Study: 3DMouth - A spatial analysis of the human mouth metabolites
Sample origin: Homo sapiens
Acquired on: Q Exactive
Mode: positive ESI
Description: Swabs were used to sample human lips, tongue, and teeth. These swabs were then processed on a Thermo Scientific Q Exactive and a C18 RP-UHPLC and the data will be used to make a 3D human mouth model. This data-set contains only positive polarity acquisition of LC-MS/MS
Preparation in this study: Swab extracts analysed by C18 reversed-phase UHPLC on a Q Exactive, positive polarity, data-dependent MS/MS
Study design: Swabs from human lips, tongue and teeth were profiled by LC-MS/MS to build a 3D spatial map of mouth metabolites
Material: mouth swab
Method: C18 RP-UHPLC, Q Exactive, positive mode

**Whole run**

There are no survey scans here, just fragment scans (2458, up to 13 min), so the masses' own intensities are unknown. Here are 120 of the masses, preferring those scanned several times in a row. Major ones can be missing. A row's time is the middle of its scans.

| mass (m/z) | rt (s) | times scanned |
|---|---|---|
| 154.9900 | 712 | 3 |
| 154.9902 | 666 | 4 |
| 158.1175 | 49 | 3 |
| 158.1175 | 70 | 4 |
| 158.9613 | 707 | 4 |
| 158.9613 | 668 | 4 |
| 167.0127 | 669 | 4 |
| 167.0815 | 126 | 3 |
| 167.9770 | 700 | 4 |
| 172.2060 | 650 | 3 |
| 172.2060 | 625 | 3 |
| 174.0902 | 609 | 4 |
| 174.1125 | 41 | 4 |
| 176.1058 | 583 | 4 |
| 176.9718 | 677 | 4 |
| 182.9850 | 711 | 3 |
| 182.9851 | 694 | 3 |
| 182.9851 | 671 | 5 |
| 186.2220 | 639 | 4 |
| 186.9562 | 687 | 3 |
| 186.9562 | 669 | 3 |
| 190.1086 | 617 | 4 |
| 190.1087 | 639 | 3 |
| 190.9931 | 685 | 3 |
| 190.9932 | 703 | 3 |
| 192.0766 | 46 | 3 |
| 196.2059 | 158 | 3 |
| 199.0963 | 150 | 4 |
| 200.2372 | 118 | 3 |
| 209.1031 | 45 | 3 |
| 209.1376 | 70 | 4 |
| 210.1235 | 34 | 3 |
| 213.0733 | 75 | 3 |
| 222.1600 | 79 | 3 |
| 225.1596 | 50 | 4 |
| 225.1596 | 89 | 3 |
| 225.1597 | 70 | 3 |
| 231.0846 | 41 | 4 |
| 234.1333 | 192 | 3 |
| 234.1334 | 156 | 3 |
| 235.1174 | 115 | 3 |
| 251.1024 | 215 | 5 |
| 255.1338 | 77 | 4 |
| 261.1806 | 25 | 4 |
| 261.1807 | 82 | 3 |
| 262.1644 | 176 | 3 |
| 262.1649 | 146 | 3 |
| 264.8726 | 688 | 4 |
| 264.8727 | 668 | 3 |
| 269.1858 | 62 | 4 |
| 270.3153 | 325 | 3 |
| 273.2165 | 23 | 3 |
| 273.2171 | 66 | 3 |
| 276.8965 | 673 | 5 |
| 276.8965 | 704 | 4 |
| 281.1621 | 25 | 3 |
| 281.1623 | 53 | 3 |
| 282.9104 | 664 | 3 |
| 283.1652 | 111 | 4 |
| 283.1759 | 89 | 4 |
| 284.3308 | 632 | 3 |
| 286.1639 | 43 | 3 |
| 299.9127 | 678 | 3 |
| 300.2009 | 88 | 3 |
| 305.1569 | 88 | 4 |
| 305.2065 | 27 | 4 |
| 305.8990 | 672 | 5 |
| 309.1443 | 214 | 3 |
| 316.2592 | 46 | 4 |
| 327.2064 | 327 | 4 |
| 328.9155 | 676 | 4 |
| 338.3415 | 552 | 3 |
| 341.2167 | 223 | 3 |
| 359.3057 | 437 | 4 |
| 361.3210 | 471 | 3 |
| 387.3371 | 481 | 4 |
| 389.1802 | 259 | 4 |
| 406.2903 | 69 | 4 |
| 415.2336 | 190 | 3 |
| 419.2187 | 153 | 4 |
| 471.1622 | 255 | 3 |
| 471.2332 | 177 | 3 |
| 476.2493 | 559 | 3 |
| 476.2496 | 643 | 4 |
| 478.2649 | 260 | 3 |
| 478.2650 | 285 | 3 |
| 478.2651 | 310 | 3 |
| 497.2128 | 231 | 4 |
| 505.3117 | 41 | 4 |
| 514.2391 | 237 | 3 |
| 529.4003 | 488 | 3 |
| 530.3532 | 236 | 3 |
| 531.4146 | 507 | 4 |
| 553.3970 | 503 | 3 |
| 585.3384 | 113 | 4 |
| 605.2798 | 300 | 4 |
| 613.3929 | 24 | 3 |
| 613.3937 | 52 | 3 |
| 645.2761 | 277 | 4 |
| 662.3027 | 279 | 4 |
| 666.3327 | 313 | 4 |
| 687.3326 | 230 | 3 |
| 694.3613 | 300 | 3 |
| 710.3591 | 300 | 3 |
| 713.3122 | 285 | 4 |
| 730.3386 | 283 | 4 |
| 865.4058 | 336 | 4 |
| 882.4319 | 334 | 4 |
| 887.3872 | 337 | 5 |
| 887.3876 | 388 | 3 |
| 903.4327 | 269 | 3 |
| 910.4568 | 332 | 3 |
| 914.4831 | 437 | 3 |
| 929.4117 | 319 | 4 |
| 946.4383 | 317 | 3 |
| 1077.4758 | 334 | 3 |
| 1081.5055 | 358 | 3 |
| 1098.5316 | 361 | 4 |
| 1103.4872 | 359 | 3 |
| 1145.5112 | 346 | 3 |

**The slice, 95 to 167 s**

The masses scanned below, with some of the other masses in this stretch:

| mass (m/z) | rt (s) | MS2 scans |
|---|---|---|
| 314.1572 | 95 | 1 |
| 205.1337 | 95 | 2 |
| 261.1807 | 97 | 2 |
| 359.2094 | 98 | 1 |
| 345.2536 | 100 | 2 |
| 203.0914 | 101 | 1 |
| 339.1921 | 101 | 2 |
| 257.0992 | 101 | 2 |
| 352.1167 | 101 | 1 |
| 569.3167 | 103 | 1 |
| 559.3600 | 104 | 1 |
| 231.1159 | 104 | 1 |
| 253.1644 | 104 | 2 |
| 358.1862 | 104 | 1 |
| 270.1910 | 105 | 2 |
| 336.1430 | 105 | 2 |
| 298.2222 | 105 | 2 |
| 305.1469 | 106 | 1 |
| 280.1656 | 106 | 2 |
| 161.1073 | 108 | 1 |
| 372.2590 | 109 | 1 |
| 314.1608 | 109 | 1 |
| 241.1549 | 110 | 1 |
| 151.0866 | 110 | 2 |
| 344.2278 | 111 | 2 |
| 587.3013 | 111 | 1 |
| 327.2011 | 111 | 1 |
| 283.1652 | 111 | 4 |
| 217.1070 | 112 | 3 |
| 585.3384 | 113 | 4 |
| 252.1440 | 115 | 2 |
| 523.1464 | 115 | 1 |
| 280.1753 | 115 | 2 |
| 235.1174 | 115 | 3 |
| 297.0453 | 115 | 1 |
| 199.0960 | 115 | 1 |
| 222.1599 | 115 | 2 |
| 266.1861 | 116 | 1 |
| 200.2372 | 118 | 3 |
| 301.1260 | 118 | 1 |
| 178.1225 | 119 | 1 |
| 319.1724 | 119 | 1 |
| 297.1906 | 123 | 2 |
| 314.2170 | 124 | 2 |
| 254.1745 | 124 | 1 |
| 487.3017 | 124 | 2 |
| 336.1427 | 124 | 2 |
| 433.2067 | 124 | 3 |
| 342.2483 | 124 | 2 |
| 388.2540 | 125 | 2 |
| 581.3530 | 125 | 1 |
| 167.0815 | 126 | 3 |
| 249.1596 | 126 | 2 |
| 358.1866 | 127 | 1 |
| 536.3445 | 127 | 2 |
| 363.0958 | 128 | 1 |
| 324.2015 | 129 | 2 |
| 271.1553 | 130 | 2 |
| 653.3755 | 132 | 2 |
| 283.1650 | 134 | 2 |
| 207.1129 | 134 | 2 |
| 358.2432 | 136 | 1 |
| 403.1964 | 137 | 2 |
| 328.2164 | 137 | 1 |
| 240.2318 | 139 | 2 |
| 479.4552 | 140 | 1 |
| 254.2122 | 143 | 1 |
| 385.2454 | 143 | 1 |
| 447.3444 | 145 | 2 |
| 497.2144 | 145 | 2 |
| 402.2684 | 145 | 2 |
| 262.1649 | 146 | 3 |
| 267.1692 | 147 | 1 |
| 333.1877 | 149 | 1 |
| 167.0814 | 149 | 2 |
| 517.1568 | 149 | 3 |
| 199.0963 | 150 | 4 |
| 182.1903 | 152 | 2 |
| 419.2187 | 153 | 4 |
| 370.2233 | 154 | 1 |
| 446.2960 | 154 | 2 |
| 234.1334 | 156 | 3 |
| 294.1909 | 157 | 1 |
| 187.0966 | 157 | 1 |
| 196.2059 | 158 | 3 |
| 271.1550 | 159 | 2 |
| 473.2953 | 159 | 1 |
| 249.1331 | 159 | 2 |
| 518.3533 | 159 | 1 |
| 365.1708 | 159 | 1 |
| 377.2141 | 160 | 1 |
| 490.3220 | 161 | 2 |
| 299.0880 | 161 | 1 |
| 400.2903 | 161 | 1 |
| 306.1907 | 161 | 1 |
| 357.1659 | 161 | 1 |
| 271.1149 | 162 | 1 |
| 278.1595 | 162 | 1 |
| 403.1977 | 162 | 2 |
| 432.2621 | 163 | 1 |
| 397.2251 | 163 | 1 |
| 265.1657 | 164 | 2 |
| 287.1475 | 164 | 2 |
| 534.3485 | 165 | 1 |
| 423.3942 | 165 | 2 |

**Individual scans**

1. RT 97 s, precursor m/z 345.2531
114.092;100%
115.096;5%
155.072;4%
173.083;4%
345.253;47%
Tentative composition C21H33N2O2+.
Assigned peaks:
  345.253: precursor
  114.092: C6H12NO+

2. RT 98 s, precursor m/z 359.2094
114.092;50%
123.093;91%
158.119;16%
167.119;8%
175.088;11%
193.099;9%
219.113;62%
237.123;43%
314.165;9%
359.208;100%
Small ions: 123.093 C7H11N2+.

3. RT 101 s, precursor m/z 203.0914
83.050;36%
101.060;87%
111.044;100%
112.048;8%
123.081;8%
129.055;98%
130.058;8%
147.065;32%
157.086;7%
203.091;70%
C9H15O5+; most likely C9H14O5 as [M+H]+. No structure assigned.
Possible structures (probability):
  6-(2,3-dihydroxypropoxy)-6-oxohexanoic acid, O=C(O)CCCCC(=O)OCC(O)CO as [M+H-H2O]+, p=0.09
  6-(oxiran-2-ylmethoxy)-6-oxohexanoic acid, O=C(O)CCCCC(=O)OCC1CO1 as [M+H]+, p=0.03
  O=C1CCCCC(=O)OCC(O)CO1 as [M+H]+ (in silico), p=0.03
  other, p=0.85
Assigned peaks:
  203.091: precursor
  157.086: C8H13O3+ (loss of CH2O2)
  147.065: C6H11O4+ (loss of C3H4O)
  129.055: C6H9O3+ (loss of C3H6O2)
  123.081: C8H11O+ (loss of CH4O4)
  111.044: C6H7O2+ (loss of C3H8O3)
  101.060: C5H9O2+ (loss of C4H6O3)
  83.050: C5H7O+ (loss of C4H8O4)

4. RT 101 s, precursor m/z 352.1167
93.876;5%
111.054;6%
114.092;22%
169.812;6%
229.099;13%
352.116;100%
Candidate ion formulas, none certain: C12H22N3O7S+ 0.08.

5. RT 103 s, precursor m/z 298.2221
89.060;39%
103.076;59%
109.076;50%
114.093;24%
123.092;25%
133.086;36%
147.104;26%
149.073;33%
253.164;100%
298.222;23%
Tentative composition C13H32NO6+. A better scan would help confirm this.
Assigned peaks:
  298.222: precursor
  253.164: C11H25O6+ (loss of C2H7N)
  147.104: C7H15O3+
  133.086: C6H13O3+
  103.076: C5H11O2+
  89.060: C4H9O2+

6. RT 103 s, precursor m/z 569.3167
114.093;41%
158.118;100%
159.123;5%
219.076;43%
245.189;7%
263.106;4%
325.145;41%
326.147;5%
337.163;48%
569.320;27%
Tentative composition C27H45N4O9+.
Assigned peaks:
  569.320: precursor
  219.076: C11H11N2O3+
  158.118: C8H16NO2+
  114.093: C6H12NO+

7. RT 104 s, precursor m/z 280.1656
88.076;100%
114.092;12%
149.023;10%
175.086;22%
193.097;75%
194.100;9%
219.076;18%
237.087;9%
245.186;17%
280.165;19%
Tentative composition C14H22N3O3+.
Assigned peaks:
  280.165: precursor
  193.097: C10H13N2O2+ (loss of C4H9NO)
  175.086: C10H11N2O+ (loss of C4H11NO2)
  149.023: C8H5O3+ (loss of C6H17N3)
  114.092: C6H12NO+ (loss of C8H10N2O2)
  88.076: C4H10NO+ (loss of C10H12N2O2)

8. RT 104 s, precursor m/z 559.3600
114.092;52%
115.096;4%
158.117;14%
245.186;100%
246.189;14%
Candidate ion formulas, none certain: C28H51N2O9+ 0.13.

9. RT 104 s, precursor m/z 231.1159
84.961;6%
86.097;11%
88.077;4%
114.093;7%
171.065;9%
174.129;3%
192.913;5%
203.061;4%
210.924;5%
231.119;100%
Small ions: 88.077 C4H10NO+, 86.097 C5H12N+. Often a marker: 86.097 (leucine or isoleucine immonium); isomers are possible.

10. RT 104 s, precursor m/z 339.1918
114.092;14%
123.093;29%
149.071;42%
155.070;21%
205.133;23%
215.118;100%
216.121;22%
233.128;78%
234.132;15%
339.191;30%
C17H27N2O5+; most likely C17H26N2O5 as [M+H]+. No structure assigned.
Assigned peaks:
  339.191: precursor
  233.128: C13H17N2O2+ (loss of C4H10O3)
  205.133: C12H17N2O+ (loss of C5H10O4)
  149.071: C8H9N2O+ (loss of C9H18O4)
  123.093: C7H11N2+
  114.092: C6H12NO+

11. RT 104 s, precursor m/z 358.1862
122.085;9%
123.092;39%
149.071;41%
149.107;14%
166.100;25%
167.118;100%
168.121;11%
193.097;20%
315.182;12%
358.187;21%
C18H24N5O3+; most likely C18H23N5O3 as [M+H]+. No structure assigned.
Assigned peaks:
  358.187: precursor
  315.182: C17H23N4O2+ (loss of HNCO)
  193.097: C10H13N2O2+ (loss of C8H11N3O)
  167.118: C9H15N2O+ (loss of C9H9N3O2)
  149.107: C9H13N2+
  149.071: C8H9N2O+
  123.092: C7H11N2+

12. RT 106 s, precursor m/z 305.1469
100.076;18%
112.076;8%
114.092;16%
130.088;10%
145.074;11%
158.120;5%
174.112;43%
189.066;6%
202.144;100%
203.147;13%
Candidate ion formulas, none certain: C16H21N2O4+ 0.08.

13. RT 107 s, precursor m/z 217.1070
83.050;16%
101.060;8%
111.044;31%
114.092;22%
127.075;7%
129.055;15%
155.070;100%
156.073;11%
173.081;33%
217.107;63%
Tentative composition C10H17O5+.
Assigned peaks:
  217.107: precursor
  173.081: C8H13O4+ (loss of C2H4O)
  129.055: C6H9O3+ (loss of C4H8O2)
  127.075: C7H11O2+ (loss of C3H6O3)
  111.044: C6H7O2+ (loss of C4H10O3)
  101.060: C5H9O2+ (loss of C5H8O3)
  83.050: C5H7O+ (loss of C5H10O4)

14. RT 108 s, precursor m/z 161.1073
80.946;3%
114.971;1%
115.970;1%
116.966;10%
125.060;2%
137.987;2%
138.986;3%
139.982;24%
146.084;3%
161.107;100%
Tentative composition C10H13N2+. The call may need more than this one scan.

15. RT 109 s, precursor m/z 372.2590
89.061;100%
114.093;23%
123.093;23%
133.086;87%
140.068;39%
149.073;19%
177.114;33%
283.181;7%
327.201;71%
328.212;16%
The ion is C16H38NO8+. A better scan would help confirm this.
Assigned peaks:
  327.201: C14H31O8+ (loss of C2H7N)
  177.114: C8H17O4+
  133.086: C6H13O3+
  89.061: C4H9O2+

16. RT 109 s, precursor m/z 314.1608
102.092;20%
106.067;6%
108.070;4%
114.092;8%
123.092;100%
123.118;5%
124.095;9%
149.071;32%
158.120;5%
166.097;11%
Tentative composition C16H20N5O2+. A better scan would help confirm this.
Assigned peaks:
  166.097: C8H12N3O+ (loss of C8H8N2O)
  158.120: C8H16NO2+ (loss of C8H4N4)
  149.071: C8H9N2O+ (loss of C8H11N3O)
  123.118: C9H15+ (loss of C7H5N5O2)
  123.092: C7H11N2+ (loss of C9H9N3O2)
  114.092: C6H12NO+
  106.067: C7H8N+
  102.092: C5H12NO+

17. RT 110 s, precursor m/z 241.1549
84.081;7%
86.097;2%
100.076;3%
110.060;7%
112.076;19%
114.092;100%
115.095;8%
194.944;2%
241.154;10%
C12H21N2O3+; most likely C12H20N2O3 as [M+H]+. No structure assigned.
Assigned peaks:
  241.154: precursor
  114.092: C6H12NO+ (loss of C6H9NO2)
  112.076: C6H10NO+ (loss of C6H11NO2)
  110.060: C6H8NO+ (loss of C6H13NO2)
  84.081: C5H10N+ (loss of C7H11NO3)

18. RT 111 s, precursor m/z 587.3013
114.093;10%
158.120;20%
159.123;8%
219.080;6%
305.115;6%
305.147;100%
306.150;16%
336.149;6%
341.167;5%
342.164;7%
C28H44N4NaO8+; most likely C14H22N2O4 as [2M+Na]+. No structure assigned. Another ion of the same compound would help confirm this.
Assigned peaks:
  158.120: C8H16NO2+
  114.093: C6H12NO+

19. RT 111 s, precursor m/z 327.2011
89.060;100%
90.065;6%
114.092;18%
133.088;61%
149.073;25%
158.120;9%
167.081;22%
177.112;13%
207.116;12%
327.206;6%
[M+H]+ of C14H30O8; best candidate, uncertain: heptaethylene glycol, OCCOCCOCCOCCOCCOCCOCCO. A better scan would help confirm this.
Possible structures for C14H30O8 [M+H]+ (probability):
  heptaethylene glycol, OCCOCCOCCOCCOCCOCCOCCO, p=0.57
  other, p=0.43
Assigned peaks:
  327.206: precursor
  177.112: C8H17O4+ (loss of C6H14O4)
  133.088: C6H13O3+ (loss of C8H18O5)
  89.060: C4H9O2+

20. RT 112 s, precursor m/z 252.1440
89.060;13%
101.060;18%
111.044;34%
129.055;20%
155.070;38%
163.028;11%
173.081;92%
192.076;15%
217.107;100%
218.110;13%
Tentatively 6-[2-(2-hydroxyethoxy)ethoxy]-6-oxohexanoic acid, O=C(O)CCCCC(=O)OCCOCCO or a related isomer (C10H18O6, [M+NH4]+).
Possible structures for C10H18O6 [M+NH4]+ (probability):
  6-[2-(2-hydroxyethoxy)ethoxy]-6-oxohexanoic acid, O=C(O)CCCCC(=O)OCCOCCO, p=0.41
  bis(2-hydroxyethyl) hexanedioate, O=C(CCCCC(=O)OCCO)OCCO, p=0.22
  bis(2-hydroxyethyl) 3-methylpentanedioate, CC(CC(=O)OCCO)CC(=O)OCCO, p=0.04
  other, p=0.33
Assigned peaks:
  217.107: C10H17O5+ (loss of H2O + NH3)
  173.081: C8H13O4+
  129.055: C6H9O3+
  111.044: C6H7O2+
  101.060: C5H9O2+ (loss of C5H13NO4)
  89.060: C4H9O2+ (loss of C6H13NO4)

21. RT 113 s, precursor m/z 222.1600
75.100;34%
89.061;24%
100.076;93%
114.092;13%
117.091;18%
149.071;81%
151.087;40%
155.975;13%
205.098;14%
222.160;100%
C12H20N3O+; most likely C12H19N3O as [M+H]+. No structure assigned.
Possible structures for C12H19N3O [M+H]+ (probability):
  3-(5-amino-2-methylphenyl)-1,1-diethylurea, CCN(CC)C(=O)Nc1cc(N)ccc1C, p=0.05
  3-(3-amino-4-methylphenyl)-1,1-diethylurea, CCN(CC)C(=O)Nc1ccc(C)c(N)c1, p=0.05
  3-(3-amino-2-methylphenyl)-1,1-diethylurea, CCN(CC)C(=O)Nc1cccc(N)c1C, p=0.04
  other, p=0.86
Assigned peaks:
  222.160: precursor
  151.087: C8H11N2O+ (loss of C4H9N)
  149.071: C8H9N2O+ (loss of C4H11N)
  114.092: C6H12NO+ (loss of C6H8N2)
  100.076: C5H10NO+ (loss of C7H10N2)

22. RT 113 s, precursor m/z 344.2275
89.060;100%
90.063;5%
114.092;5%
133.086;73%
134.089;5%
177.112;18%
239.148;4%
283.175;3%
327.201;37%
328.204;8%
Elutes with scan 19, and the two masses fit one molecule, C14H30O8, as [M+H]+ there and [M+NH4]+ here. [M+NH4]+ of C14H30O8: heptaethylene glycol, OCCOCCOCCOCCOCCOCCOCCO.
Possible structures for C14H30O8 [M+NH4]+ (probability):
  heptaethylene glycol, OCCOCCOCCOCCOCCOCCOCCO, p=0.96
  other, p=0.04
Assigned peaks:
  327.201: C14H31O8+ (loss of NH3)
  177.112: C8H17O4+ (*CCOCCOCCOCCO)
  133.086: C6H13O3+ (*CCOCCOCCO)
  89.060: C4H9O2+ (*CCOCCO)

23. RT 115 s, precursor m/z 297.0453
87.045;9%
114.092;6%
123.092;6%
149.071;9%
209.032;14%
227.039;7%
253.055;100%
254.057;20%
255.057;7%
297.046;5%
Losses from the precursor: CO2 to 253.055. Small ions: 87.045 C4H7O2+.

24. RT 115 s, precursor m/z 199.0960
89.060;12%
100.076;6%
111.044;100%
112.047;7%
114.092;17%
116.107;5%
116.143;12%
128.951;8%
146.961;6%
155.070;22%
Elutes with scan 20, and together they fit one molecule, C10H18O6, as [M+NH4]+ there and [M+H-2H2O]+ here. So this ion is probably C10H15O4+.
Assigned peaks:
  111.044: C6H7O2+ (loss of C4H8O2)
  89.060: C4H9O2+ (loss of C6H6O2)

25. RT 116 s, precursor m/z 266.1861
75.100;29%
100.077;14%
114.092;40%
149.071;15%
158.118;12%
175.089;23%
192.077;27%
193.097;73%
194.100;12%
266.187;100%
The ion is C14H24N3O2+. A better scan would help confirm this.
Assigned peaks:
  266.187: precursor
  193.097: C10H13N2O2+ (loss of C4H11N)
  158.118: C8H16NO2+ (loss of C6H8N2)
  149.071: C8H9N2O+ (loss of C6H15NO)
  114.092: C6H12NO+ (loss of C8H12N2O)
  100.077: C5H10NO+ (loss of C9H14N2O)

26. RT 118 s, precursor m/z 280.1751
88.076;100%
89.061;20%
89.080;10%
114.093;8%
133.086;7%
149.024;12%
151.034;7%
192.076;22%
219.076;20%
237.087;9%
Tentative composition C12H26NO6+. A better scan would help confirm this.
Assigned peaks:
  133.086: C6H13O3+ (loss of C6H13NO3)
  89.061: C4H9O2+ (loss of C8H17NO4)

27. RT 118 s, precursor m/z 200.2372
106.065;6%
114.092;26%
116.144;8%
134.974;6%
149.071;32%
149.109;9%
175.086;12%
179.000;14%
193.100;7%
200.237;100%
Tentative composition C13H30N+.

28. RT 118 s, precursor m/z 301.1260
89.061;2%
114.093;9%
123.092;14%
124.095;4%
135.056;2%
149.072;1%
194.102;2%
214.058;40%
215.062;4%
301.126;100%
Tentatively O=C(CCCCC(=O)OCCOCCO)OCCO or a related isomer (C12H22O7, [M+Na]+). Another ion of the same compound would help confirm this.
Assigned peaks:
  301.126: precursor
  89.061: C4H9O2+

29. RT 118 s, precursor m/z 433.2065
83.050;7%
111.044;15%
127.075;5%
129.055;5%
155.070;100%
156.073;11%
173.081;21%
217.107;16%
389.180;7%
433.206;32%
[M+H]+ of C20H32O10; best candidate, uncertain: 1,4,7,14,17,20-hexaoxacyclohexacosane-8,13,21,26-tetrone, O=C1CCCCC(=O)OCCOCCOC(=O)CCCCC(=O)OCCOCCO1.
Possible structures for C20H32O10 [M+H]+ (probability):
  1,4,7,14,17,20-hexaoxacyclohexacosane-8,13,21,26-tetrone, O=C1CCCCC(=O)OCCOCCOC(=O)CCCCC(=O)OCCOCCO1, p=0.67
  other, p=0.33
Assigned peaks:
  433.206: precursor
  389.180: C18H29O9+ (loss of C2H4O)
  217.107: C10H17O5+
  173.081: C8H13O4+
  129.055: C6H9O3+
  127.075: C7H11O2+
  111.044: C6H7O2+
  83.050: C5H7O+

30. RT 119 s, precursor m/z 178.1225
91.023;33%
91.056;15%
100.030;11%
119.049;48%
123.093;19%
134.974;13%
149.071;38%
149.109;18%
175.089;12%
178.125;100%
The ion is C11H16NO+. A better scan would help confirm this.

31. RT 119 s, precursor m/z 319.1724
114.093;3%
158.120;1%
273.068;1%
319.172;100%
The ion is C13H28NaO7+. Another ion of the same compound would help confirm this.

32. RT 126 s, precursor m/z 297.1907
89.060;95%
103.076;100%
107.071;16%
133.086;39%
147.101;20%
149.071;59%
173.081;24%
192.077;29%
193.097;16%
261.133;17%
Tentatively hexaethylene glycol monomethyl ether, COCCOCCOCCOCCOCCOCCO or a related isomer (C13H28O7, [M+H]+). Likely class: Organooxygen compounds.
Possible structures for C13H28O7 [M+H]+ (probability):
  hexaethylene glycol monomethyl ether, COCCOCCOCCOCCOCCOCCO, p=0.43
  other, p=0.57
Assigned peaks:
  147.101: C7H15O3+ (loss of C6H14O4)
  133.086: C6H13O3+ (loss of C7H16O4)
  107.071: C4H11O3+ (loss of C9H18O4)
  103.076: C5H11O2+ (loss of C8H18O5)
  89.060: C4H9O2+

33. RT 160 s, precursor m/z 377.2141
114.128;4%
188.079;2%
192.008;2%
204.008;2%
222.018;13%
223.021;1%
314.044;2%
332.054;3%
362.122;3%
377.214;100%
The ion is C16H34NaO8+. Another ion of the same compound would help confirm this.

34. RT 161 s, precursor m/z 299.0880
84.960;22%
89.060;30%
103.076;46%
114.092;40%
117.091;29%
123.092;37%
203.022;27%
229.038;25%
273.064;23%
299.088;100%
Tentative composition C12H20KO6+. Another ion of the same compound would help confirm this. Much of the strong signal is not assigned to this ion.

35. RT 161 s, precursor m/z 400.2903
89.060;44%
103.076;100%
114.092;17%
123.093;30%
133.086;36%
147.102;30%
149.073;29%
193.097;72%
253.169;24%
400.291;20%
Small ions: 123.093 C7H11N2+, 89.060 C4H9O2+. Often a marker: 89.060 (polyethylene glycol unit); isomers are possible.

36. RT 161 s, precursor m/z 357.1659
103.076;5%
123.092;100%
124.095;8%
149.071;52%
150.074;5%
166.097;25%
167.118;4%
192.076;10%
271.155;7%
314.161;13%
Tentative composition C17H21N6O3+.
Assigned peaks:
  314.161: C16H20N5O2+ (loss of HNCO)
  192.076: C9H10N3O2+ (loss of C8H11N3O)
  166.097: C8H12N3O+ (loss of C9H9N3O2)
  149.071: C8H9N2O+
  123.092: C7H11N2+
  103.076: C5H11O2+

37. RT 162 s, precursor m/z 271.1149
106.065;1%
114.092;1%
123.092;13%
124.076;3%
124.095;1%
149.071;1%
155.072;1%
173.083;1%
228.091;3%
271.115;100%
The ion is C11H20NaO6+. Another ion of the same compound would help confirm this.

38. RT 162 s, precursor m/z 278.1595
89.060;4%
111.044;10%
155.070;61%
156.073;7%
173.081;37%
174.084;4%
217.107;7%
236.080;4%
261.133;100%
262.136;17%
[M+NH4]+ of C12H20O6; best candidate, uncertain: 1,4,7,10-tetraoxacyclohexadecane-11,16-dione, O=C1CCCCC(=O)OCCOCCOCCO1.
Possible structures for C12H20O6 [M+NH4]+ (probability):
  1,4,7,10-tetraoxacyclohexadecane-11,16-dione, O=C1CCCCC(=O)OCCOCCOCCO1, p=0.61
  other, p=0.39
Assigned peaks:
  261.133: C12H21O6+ (loss of NH3)
  217.107: C10H17O5+ (loss of C2H7NO)
  173.081: C8H13O4+ (loss of C4H11NO2)
  111.044: C6H7O2+
  89.060: C4H9O2+ (loss of C8H15NO4)

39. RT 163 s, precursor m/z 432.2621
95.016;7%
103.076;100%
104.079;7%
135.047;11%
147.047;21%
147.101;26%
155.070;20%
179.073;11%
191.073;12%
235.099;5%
Unassigned.

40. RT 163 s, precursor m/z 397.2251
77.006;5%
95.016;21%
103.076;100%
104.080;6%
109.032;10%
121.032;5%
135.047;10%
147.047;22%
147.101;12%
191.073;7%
Candidate ion formulas, none certain: C18H37O7S+ 0.10.

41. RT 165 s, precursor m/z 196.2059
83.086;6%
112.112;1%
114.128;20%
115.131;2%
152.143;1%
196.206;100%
Likely N,N-Dicyclohexylmethylamine, CN(C1CCCCC1)C1CCCCC1 (C13H25N, [M+H]+).
Possible structures for C13H25N [M+H]+ (probability):
  N,N-Dicyclohexylmethylamine, CN(C1CCCCC1)C1CCCCC1, p=0.88
  N-hept-6-enylcyclohexanamine, C=CCCCCCNC1CCCCC1, p=0.05
  other, p=0.07
Assigned peaks:
  196.206: precursor
  152.143: C10H18N+ (loss of C3H8)
  114.128: C7H16N+ (*N(C)C1CCCCC1)
  83.086: C6H11+ (*C1CCCCC1)

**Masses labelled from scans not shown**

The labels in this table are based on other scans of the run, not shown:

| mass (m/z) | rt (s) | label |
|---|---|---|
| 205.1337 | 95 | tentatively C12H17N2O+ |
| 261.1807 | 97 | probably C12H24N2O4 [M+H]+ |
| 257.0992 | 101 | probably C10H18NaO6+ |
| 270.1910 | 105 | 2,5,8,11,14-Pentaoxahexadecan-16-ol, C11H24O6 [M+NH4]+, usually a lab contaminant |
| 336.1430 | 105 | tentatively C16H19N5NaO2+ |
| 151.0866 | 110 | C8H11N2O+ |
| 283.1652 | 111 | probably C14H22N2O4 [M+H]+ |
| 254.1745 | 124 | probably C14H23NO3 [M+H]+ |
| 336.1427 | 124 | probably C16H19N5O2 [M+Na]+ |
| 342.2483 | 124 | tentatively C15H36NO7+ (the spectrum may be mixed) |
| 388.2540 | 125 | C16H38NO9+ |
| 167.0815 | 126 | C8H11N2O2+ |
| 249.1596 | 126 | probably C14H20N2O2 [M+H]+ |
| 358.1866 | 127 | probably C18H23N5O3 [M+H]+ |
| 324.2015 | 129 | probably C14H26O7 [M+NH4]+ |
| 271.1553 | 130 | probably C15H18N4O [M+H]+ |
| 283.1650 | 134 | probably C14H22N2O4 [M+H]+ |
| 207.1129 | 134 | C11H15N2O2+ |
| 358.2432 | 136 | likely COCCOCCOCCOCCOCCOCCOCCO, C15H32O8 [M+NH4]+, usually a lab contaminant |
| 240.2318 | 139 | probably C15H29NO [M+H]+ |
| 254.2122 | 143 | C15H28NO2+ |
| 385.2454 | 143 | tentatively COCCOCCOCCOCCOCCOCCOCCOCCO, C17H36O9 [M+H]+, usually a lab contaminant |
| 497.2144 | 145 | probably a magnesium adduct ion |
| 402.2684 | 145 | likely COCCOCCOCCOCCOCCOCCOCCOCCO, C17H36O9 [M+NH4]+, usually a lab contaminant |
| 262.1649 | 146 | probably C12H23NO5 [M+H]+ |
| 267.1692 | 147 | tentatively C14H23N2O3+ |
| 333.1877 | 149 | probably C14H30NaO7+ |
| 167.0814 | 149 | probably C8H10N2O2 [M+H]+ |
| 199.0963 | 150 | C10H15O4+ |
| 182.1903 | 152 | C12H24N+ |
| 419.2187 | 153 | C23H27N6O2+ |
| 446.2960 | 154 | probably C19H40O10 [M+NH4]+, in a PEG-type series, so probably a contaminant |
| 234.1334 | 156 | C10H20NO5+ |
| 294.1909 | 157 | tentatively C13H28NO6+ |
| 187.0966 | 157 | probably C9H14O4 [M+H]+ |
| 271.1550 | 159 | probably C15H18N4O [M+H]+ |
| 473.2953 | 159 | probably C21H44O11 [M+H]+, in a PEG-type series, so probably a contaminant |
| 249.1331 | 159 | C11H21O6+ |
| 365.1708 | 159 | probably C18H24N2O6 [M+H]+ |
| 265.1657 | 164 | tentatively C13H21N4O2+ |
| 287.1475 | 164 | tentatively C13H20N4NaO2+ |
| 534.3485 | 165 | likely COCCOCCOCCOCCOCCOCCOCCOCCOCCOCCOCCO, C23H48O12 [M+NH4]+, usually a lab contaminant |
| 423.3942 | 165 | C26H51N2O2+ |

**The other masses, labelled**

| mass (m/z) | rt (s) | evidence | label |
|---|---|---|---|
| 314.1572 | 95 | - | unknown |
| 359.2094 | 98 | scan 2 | unknown |
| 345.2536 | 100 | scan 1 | tentatively C21H33N2O2+ |
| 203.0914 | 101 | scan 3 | probably C9H14O5 [M+H]+ |
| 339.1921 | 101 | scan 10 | probably C17H26N2O5 [M+H]+ |
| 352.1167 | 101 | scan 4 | unknown |
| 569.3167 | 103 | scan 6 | tentatively C27H45N4O9+ |
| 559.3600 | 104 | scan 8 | unknown |
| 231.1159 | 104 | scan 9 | unknown |
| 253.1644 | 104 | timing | probably [M+H]+ of the molecule that gives 270.1910 (2,5,8,11,14-Pentaoxahexadecan-16-ol), usually a lab contaminant |
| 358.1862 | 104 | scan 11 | probably C18H23N5O3 [M+H]+ |
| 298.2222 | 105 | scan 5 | tentatively C13H32NO6+ |
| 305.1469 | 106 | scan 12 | unknown |
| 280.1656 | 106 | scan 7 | tentatively C14H22N3O3+ |
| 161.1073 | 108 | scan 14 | tentatively C10H13N2+ |
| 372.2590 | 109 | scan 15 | probably C16H38NO8+ |
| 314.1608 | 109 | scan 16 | tentatively C16H20N5O2+ |
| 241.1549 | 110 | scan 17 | probably C12H20N2O3 [M+H]+ |
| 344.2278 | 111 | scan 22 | heptaethylene glycol, C14H30O8 [M+NH4]+, usually a lab contaminant |
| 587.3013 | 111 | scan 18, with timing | probably [2M+Na]+ of the molecule that gives 283.1652 (C14H22N2O4) |
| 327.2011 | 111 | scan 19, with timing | probably [M+H]+ of the molecule that gives 344.2278 (heptaethylene glycol), usually a lab contaminant |
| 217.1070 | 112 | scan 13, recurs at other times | tentatively C10H17O5+ (perhaps background, or a peak's tail) |
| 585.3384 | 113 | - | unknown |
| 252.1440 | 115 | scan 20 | tentatively 6-[2-(2-hydroxyethoxy)ethoxy]-6-oxohexanoic acid or an isomer, C10H18O6 [M+NH4]+, usually a lab contaminant |
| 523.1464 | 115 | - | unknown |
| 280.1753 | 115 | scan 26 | tentatively C12H26NO6+ |
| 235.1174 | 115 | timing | probably [M+H]+ of the molecule that gives 252.1440 (C10H18O6), usually a lab contaminant |
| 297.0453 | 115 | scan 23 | unknown |
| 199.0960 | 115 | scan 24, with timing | probably [M+H-2H2O]+ of the molecule that gives 252.1440 (C10H18O6), usually a lab contaminant |
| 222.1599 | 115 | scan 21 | probably C12H19N3O [M+H]+ |
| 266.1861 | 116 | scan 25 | probably C14H24N3O2+ |
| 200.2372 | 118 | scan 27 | tentatively C13H30N+ |
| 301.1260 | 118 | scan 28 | tentatively O=C(CCCCC(=O)OCCOCCO)OCCO or an isomer, C12H22O7 [M+Na]+, usually a lab contaminant |
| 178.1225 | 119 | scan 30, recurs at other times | probably C11H16NO+ (perhaps background, or a peak's tail) |
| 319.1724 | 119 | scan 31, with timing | probably [M+Na]+ of the molecule that gives 297.1906 (tentatively hexaethylene glycol monomethyl ether or an isomer), usually a lab contaminant |
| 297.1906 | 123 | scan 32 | tentatively hexaethylene glycol monomethyl ether or an isomer, C13H28O7 [M+H]+, usually a lab contaminant |
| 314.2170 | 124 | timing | probably [M+NH4]+ of the molecule that gives 297.1906 (tentatively hexaethylene glycol monomethyl ether or an isomer), usually a lab contaminant |
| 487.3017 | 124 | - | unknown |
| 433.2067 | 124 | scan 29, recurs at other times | tentatively 1,4,7,14,17,20-hexaoxacyclohexacosane-8,13,21,26-tetrone, C20H32O10 [M+H]+, usually a lab contaminant (perhaps background, or a peak's tail) |
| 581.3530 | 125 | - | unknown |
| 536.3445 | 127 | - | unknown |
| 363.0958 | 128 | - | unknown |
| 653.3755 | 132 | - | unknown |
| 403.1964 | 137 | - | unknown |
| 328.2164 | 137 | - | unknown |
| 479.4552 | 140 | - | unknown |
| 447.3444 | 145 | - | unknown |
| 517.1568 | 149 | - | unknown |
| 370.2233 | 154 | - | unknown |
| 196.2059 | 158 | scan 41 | likely N,N-Dicyclohexylmethylamine, C13H25N [M+H]+, usually a lab contaminant |
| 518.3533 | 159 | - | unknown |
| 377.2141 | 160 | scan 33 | probably C16H34NaO8+ |
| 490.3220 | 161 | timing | probably [M+NH4]+ of the molecule that gives 473.2953 (C21H44O11), in a PEG-type series, so probably a contaminant |
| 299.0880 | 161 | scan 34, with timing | probably [M+K]+ of the molecule that gives 278.1595 (tentatively 1,4,7,10-tetraoxacyclohexadecane-11,16-dione), usually a lab contaminant |
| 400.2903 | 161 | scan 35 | unknown |
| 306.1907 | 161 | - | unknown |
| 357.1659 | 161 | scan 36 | tentatively C17H21N6O3+ |
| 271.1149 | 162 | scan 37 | probably C11H20NaO6+ |
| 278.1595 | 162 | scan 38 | tentatively 1,4,7,10-tetraoxacyclohexadecane-11,16-dione, C12H20O6 [M+NH4]+, usually a lab contaminant |
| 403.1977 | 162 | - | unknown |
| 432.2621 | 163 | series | probably a PEG-type polymer or detergent, in a series 44.026 Da apart in neutral mass |
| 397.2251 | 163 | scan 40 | unknown |

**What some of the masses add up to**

- At 105 s, 2 masses probably come from one molecule, 2,5,8,11,14-Pentaoxahexadecan-16-ol (C11H24O6), usually a lab contaminant: 270.1910 [M+NH4]+ and 253.1644 [M+H]+.
- At 111 s, 2 masses probably come from one molecule, heptaethylene glycol (C14H30O8), usually a lab contaminant: 344.2278 [M+NH4]+ and 327.2011 [M+H]+.
- At 111 s, 2 masses probably come from one molecule, C14H22N2O4: 283.1652 [M+H]+ and 587.3013 [2M+Na]+.
- At 115 s, 3 masses probably come from one molecule, tentatively 6-[2-(2-hydroxyethoxy)ethoxy]-6-oxohexanoic acid or an isomer (C10H18O6), usually a lab contaminant: 252.1440 [M+NH4]+, 235.1174 [M+H]+ and 199.0960 [M+H-2H2O]+.
- At 123 s, 3 masses probably come from one molecule, tentatively hexaethylene glycol monomethyl ether or an isomer (C13H28O7), usually a lab contaminant: 297.1906 [M+H]+, 319.1724 [M+Na]+ and 314.2170 [M+NH4]+.
- At 159 s, 2 masses probably come from one molecule, C21H44O11, in a PEG-type series, so probably a contaminant: 473.2953 [M+H]+ and 490.3220 [M+NH4]+.
- At 162 s, 2 masses probably come from one molecule, tentatively 1,4,7,10-tetraoxacyclohexadecane-11,16-dione (C12H20O6), usually a lab contaminant: 278.1595 [M+NH4]+ and 299.0880 [M+K]+.